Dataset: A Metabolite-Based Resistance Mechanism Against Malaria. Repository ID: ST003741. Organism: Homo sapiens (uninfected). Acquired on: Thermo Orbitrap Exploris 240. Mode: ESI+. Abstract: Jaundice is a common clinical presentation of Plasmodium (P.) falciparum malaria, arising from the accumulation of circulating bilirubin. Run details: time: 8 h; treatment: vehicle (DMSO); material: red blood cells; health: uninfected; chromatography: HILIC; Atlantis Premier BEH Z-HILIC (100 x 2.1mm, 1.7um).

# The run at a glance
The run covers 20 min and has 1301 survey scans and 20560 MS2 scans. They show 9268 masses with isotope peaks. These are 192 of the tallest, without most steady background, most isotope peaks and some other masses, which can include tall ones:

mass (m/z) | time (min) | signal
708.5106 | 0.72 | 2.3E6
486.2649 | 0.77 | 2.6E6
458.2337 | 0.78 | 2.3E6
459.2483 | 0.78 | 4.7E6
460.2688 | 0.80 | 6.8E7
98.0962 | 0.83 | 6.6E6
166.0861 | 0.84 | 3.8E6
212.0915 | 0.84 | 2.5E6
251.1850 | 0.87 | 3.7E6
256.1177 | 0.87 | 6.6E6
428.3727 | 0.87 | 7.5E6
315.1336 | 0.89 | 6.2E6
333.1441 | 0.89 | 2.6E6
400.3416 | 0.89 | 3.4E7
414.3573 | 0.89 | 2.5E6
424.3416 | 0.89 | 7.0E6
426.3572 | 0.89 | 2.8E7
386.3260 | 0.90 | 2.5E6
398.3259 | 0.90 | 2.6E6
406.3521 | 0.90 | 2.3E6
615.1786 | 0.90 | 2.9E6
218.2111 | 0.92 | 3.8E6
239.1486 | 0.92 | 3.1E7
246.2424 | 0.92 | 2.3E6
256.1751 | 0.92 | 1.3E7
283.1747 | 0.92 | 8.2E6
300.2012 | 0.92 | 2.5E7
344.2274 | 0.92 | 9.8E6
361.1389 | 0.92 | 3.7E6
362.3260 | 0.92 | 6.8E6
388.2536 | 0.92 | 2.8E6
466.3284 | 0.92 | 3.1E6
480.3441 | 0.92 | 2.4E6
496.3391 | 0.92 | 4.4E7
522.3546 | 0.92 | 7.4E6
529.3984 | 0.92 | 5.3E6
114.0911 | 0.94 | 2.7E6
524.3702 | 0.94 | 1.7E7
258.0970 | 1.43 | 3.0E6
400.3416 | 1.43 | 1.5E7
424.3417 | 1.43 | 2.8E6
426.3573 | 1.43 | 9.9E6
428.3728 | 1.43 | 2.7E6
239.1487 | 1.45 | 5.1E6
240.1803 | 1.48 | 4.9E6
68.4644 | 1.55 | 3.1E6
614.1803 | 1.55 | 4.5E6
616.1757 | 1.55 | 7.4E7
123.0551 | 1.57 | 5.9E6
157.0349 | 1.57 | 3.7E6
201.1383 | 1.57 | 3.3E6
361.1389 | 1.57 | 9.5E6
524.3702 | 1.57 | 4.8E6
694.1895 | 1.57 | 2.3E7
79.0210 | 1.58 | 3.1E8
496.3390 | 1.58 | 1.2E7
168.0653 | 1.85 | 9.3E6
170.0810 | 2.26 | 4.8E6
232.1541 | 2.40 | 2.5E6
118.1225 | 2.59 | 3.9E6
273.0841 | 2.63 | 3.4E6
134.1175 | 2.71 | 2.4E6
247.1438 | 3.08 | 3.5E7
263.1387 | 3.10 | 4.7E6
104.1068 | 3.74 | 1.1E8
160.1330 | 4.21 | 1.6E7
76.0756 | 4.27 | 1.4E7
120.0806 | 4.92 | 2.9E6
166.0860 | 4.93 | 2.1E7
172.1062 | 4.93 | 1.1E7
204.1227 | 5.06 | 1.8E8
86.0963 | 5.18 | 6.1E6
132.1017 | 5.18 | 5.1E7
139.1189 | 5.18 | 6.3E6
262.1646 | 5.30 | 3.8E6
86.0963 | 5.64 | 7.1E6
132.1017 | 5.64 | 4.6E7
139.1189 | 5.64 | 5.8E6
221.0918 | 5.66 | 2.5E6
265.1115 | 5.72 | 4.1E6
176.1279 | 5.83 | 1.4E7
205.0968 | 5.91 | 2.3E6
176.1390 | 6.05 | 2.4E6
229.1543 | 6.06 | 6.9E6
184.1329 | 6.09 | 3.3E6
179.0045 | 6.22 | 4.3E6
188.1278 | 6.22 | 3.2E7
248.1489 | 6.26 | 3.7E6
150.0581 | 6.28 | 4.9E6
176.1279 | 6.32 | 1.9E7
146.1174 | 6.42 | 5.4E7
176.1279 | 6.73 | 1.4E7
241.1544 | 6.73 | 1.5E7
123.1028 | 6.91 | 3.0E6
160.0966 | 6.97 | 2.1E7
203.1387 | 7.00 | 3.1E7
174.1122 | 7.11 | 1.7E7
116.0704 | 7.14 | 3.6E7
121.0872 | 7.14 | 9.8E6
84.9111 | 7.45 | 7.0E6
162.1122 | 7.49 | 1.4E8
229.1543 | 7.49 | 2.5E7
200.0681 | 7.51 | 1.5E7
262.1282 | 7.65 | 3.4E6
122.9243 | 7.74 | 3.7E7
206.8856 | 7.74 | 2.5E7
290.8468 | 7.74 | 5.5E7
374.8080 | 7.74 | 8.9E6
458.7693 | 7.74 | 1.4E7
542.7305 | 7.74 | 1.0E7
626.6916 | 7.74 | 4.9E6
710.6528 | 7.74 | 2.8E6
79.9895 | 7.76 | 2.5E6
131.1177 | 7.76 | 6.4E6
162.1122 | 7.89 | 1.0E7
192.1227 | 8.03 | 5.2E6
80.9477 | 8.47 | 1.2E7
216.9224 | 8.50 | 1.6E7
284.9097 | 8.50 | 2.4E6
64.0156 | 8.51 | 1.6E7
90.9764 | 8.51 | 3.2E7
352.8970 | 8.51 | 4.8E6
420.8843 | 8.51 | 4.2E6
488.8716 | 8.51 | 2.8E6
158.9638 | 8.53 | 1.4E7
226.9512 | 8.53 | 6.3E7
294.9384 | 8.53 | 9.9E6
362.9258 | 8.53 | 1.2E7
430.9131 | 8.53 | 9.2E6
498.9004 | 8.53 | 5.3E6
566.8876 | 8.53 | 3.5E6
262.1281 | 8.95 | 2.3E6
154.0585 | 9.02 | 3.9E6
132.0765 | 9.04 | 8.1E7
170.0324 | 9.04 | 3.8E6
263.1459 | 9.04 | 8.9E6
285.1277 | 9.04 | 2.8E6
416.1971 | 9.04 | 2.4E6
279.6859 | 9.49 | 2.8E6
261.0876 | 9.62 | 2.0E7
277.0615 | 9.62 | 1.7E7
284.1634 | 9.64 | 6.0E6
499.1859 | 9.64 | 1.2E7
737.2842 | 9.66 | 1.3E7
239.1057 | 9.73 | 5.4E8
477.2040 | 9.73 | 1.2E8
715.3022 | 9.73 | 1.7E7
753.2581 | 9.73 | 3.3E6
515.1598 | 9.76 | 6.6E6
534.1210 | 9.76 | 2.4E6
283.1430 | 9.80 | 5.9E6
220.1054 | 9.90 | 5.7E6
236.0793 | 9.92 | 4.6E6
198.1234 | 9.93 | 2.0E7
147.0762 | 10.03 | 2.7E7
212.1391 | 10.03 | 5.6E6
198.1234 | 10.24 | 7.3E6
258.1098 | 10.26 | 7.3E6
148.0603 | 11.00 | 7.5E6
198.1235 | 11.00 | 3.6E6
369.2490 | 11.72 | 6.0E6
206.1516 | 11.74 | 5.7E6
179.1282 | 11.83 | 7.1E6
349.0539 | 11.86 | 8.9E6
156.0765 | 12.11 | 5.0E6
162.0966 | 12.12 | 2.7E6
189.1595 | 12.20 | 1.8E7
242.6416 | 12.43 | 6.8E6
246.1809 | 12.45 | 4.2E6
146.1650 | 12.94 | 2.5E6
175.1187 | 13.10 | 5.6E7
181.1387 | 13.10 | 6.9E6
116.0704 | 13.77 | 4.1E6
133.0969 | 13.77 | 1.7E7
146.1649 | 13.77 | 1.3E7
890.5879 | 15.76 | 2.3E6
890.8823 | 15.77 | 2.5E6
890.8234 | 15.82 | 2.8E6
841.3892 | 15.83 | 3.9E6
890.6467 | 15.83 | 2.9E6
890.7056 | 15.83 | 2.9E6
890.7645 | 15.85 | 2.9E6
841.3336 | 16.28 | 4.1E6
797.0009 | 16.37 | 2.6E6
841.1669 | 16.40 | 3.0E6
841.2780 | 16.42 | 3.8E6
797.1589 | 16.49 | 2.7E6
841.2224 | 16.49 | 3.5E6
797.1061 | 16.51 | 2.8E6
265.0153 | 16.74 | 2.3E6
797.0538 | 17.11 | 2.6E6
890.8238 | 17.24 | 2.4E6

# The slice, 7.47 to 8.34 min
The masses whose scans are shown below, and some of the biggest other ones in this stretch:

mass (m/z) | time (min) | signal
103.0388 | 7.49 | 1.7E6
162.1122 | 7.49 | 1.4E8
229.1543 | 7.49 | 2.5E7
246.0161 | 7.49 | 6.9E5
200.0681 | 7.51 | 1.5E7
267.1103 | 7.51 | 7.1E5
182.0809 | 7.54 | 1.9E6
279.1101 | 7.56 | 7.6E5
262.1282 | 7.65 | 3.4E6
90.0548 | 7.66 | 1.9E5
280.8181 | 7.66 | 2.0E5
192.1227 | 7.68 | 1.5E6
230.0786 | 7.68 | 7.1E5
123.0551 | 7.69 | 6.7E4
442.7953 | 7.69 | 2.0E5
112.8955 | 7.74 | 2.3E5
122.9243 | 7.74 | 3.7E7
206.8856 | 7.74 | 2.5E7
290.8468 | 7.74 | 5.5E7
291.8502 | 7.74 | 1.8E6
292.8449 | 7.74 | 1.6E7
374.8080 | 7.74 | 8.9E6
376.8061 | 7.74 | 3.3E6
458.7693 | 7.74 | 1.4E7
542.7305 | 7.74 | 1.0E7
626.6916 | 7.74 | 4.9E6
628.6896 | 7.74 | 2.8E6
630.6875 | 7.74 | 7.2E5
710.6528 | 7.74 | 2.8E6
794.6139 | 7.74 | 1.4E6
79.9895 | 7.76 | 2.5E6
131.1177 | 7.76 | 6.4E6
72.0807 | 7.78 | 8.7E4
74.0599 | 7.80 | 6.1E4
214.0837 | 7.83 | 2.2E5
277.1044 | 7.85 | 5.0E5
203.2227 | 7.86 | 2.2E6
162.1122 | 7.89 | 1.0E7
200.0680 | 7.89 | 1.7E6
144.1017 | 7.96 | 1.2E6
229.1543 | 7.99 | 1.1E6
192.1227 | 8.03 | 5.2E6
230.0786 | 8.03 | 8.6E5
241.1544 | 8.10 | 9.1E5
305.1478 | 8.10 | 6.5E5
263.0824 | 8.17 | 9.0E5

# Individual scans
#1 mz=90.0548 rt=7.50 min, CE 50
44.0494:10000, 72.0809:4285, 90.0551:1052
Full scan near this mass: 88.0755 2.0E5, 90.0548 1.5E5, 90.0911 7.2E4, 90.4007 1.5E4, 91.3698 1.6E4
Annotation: Tentatively Alanine, CC(N)C(=O)O (C3H7NO2, [M+H]+). Class: Carboxylic acids and derivatives.
Possible structures for C3H7NO2 [M+H]+ (probability): 0.51 Alanine, CC(N)C(=O)O; 0.13 Sarcosine, CNCC(=O)O; 0.36 not listed
Peaks: 44.0494: C2H6N+ loss of CH2O2; 90.0551: C3H8NO2+ (precursor)

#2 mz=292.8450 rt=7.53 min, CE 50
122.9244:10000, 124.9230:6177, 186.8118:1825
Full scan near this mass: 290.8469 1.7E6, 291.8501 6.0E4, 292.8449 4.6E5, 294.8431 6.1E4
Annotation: Reads as inorganic or metal-containing ion. A better scan would help confirm this.

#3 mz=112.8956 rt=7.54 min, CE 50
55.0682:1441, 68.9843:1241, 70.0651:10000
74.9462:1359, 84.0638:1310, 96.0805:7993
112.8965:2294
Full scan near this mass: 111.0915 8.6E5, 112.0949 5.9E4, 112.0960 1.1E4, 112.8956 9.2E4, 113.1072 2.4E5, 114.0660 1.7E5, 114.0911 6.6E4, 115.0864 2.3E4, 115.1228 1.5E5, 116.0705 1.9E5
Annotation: Unassigned. The spectrum may be mixed.

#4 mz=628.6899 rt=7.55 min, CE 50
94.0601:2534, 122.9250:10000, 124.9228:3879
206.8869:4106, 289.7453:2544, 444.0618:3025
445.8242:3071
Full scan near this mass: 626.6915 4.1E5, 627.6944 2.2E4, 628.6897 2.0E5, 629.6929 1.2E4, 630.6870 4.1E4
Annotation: Reads as inorganic or metal-containing ion.

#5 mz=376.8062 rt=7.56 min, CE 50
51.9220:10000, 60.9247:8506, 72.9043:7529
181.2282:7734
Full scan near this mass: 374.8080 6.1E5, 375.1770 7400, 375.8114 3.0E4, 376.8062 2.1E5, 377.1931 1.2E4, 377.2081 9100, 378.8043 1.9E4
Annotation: Reads as inorganic or metal-containing ion.

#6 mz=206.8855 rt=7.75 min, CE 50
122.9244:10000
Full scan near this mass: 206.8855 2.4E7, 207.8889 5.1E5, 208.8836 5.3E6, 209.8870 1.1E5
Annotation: Reads as inorganic or metal-containing ion.

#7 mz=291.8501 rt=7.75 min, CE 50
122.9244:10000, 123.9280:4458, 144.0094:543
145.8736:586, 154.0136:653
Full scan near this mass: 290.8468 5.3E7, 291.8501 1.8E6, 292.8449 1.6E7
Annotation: Reads as inorganic or metal-containing ion.

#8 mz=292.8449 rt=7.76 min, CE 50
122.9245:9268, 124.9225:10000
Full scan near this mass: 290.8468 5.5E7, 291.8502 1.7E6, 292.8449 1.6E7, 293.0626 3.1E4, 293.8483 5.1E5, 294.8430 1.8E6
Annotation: Reads as inorganic or metal-containing ion. A better scan would help confirm this.

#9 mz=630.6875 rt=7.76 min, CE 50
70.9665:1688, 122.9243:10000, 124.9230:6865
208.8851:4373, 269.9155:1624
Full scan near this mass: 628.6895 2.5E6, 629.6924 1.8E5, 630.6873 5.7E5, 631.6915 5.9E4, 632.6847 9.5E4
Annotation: Reads as inorganic or metal-containing ion.

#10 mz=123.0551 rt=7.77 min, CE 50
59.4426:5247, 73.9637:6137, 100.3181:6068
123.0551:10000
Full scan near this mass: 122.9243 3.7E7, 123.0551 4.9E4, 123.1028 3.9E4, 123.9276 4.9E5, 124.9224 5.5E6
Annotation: Ion formula C6H7N2O+; adduct and structure open. A better scan would help confirm this. The spectrum may be mixed.

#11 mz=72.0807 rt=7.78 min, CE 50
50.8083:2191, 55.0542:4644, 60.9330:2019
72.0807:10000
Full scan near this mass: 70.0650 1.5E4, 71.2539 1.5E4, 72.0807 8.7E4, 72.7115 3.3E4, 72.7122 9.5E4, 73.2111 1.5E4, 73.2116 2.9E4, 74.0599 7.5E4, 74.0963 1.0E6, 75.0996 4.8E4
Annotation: Ion formula C4H10N+; adduct and structure open. A better scan would help confirm this.
Peaks: 55.0542: C4H7+ loss of NH3; 72.0807: C4H10N+ (precursor)

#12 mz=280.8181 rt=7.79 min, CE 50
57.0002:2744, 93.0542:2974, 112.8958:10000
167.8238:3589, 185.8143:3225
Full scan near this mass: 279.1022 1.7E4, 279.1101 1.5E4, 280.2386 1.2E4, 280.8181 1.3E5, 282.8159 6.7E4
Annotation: Reads as inorganic or metal-containing ion.

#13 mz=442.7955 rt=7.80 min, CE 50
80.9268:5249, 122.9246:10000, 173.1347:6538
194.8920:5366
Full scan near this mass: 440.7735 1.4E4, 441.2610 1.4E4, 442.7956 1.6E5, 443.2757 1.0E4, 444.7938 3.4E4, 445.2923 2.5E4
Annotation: Reads as inorganic or metal-containing ion.

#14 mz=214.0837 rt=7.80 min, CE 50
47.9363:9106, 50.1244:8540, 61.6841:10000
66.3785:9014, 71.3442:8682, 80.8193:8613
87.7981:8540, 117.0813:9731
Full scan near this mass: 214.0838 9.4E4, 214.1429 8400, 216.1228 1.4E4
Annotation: Ion formula C8H17KNO3+; adduct and structure open. Another ion of the same compound would help confirm this. Some main peaks are unassigned, so the spectrum may be mixed.

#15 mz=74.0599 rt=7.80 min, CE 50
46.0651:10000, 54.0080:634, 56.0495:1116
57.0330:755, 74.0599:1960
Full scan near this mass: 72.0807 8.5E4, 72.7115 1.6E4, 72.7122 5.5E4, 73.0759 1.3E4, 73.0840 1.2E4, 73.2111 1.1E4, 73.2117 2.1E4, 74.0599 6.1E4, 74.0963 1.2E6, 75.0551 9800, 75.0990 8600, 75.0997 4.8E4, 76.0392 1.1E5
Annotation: Ion C3H8NO+, likely [M+H]+ of C3H7NO; structure open. Class: Carboxylic acids and derivatives. The spectrum may be mixed.
Possible structures for C3H7NO [M+H]+ (probability): 0.48 Dimethylformamide, CN(C)C=O; 0.03 N-Methylacetamide, CNC(C)=O; 0.49 not listed
Peaks: 46.0651: C2H8N+ loss of CO; 56.0495: C3H6N+ loss of H2O; 57.0330: C3H5O+ loss of NH3; 74.0599: C3H8NO+ (precursor)

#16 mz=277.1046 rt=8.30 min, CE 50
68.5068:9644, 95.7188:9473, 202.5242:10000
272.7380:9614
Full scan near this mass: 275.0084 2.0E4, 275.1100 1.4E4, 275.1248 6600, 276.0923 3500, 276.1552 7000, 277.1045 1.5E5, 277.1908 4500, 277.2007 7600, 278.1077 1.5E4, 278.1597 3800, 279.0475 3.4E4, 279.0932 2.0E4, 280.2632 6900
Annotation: Ion formula probably C10H22KO6+. Another ion of the same compound would help confirm this. Some main peaks are unassigned, so the spectrum may be mixed.

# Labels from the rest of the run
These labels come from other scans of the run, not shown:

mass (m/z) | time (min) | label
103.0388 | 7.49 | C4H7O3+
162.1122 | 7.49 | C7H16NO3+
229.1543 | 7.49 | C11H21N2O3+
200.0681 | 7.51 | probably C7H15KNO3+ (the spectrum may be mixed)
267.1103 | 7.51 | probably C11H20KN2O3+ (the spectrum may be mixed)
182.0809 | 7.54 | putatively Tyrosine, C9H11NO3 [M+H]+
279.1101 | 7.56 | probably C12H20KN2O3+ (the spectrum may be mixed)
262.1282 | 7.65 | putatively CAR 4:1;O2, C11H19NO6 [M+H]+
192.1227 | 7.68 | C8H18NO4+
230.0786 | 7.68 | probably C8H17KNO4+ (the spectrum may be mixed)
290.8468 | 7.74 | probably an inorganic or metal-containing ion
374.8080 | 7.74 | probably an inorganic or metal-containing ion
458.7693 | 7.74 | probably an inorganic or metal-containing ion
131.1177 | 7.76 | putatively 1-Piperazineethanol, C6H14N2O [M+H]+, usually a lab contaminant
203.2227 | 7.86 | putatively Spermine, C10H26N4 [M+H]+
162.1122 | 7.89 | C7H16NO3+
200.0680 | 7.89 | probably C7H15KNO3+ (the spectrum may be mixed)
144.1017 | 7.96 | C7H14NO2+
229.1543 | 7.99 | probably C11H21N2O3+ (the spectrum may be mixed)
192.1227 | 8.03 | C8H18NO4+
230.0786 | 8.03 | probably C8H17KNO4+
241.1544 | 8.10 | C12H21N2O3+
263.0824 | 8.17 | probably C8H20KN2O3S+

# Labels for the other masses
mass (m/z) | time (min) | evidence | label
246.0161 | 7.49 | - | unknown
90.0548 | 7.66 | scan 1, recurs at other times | tentatively Alanine, C3H7NO2 [M+H]+ (perhaps background, or a peak's tail)
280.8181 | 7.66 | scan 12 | probably an inorganic or metal-containing ion
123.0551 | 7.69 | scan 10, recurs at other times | probably C6H7N2O+ (the spectrum may be mixed) (perhaps background, or a peak's tail)
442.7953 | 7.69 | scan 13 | probably an inorganic or metal-containing ion
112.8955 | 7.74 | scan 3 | unknown
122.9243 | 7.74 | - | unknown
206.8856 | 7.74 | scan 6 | probably an inorganic or metal-containing ion
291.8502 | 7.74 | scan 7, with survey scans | probably an isotope peak of 290.8468
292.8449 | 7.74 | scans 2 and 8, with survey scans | probably an isotope peak of 290.8468
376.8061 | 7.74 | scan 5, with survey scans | probably an isotope peak of 374.8080
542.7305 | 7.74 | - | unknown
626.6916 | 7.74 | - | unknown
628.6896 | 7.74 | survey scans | probably an isotope peak of 626.6916
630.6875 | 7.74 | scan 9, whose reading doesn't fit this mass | unknown
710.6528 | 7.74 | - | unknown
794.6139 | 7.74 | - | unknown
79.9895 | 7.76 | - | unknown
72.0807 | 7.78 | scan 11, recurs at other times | probably C4H10N+ (perhaps background, or a peak's tail)
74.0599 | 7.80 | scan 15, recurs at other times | probably C3H7NO [M+H]+ (the spectrum may be mixed) (perhaps background, or a peak's tail)
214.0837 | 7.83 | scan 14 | probably C8H17KNO3+ (the spectrum may be mixed)
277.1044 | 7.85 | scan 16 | tentatively C10H22KO6+ (the spectrum may be mixed)
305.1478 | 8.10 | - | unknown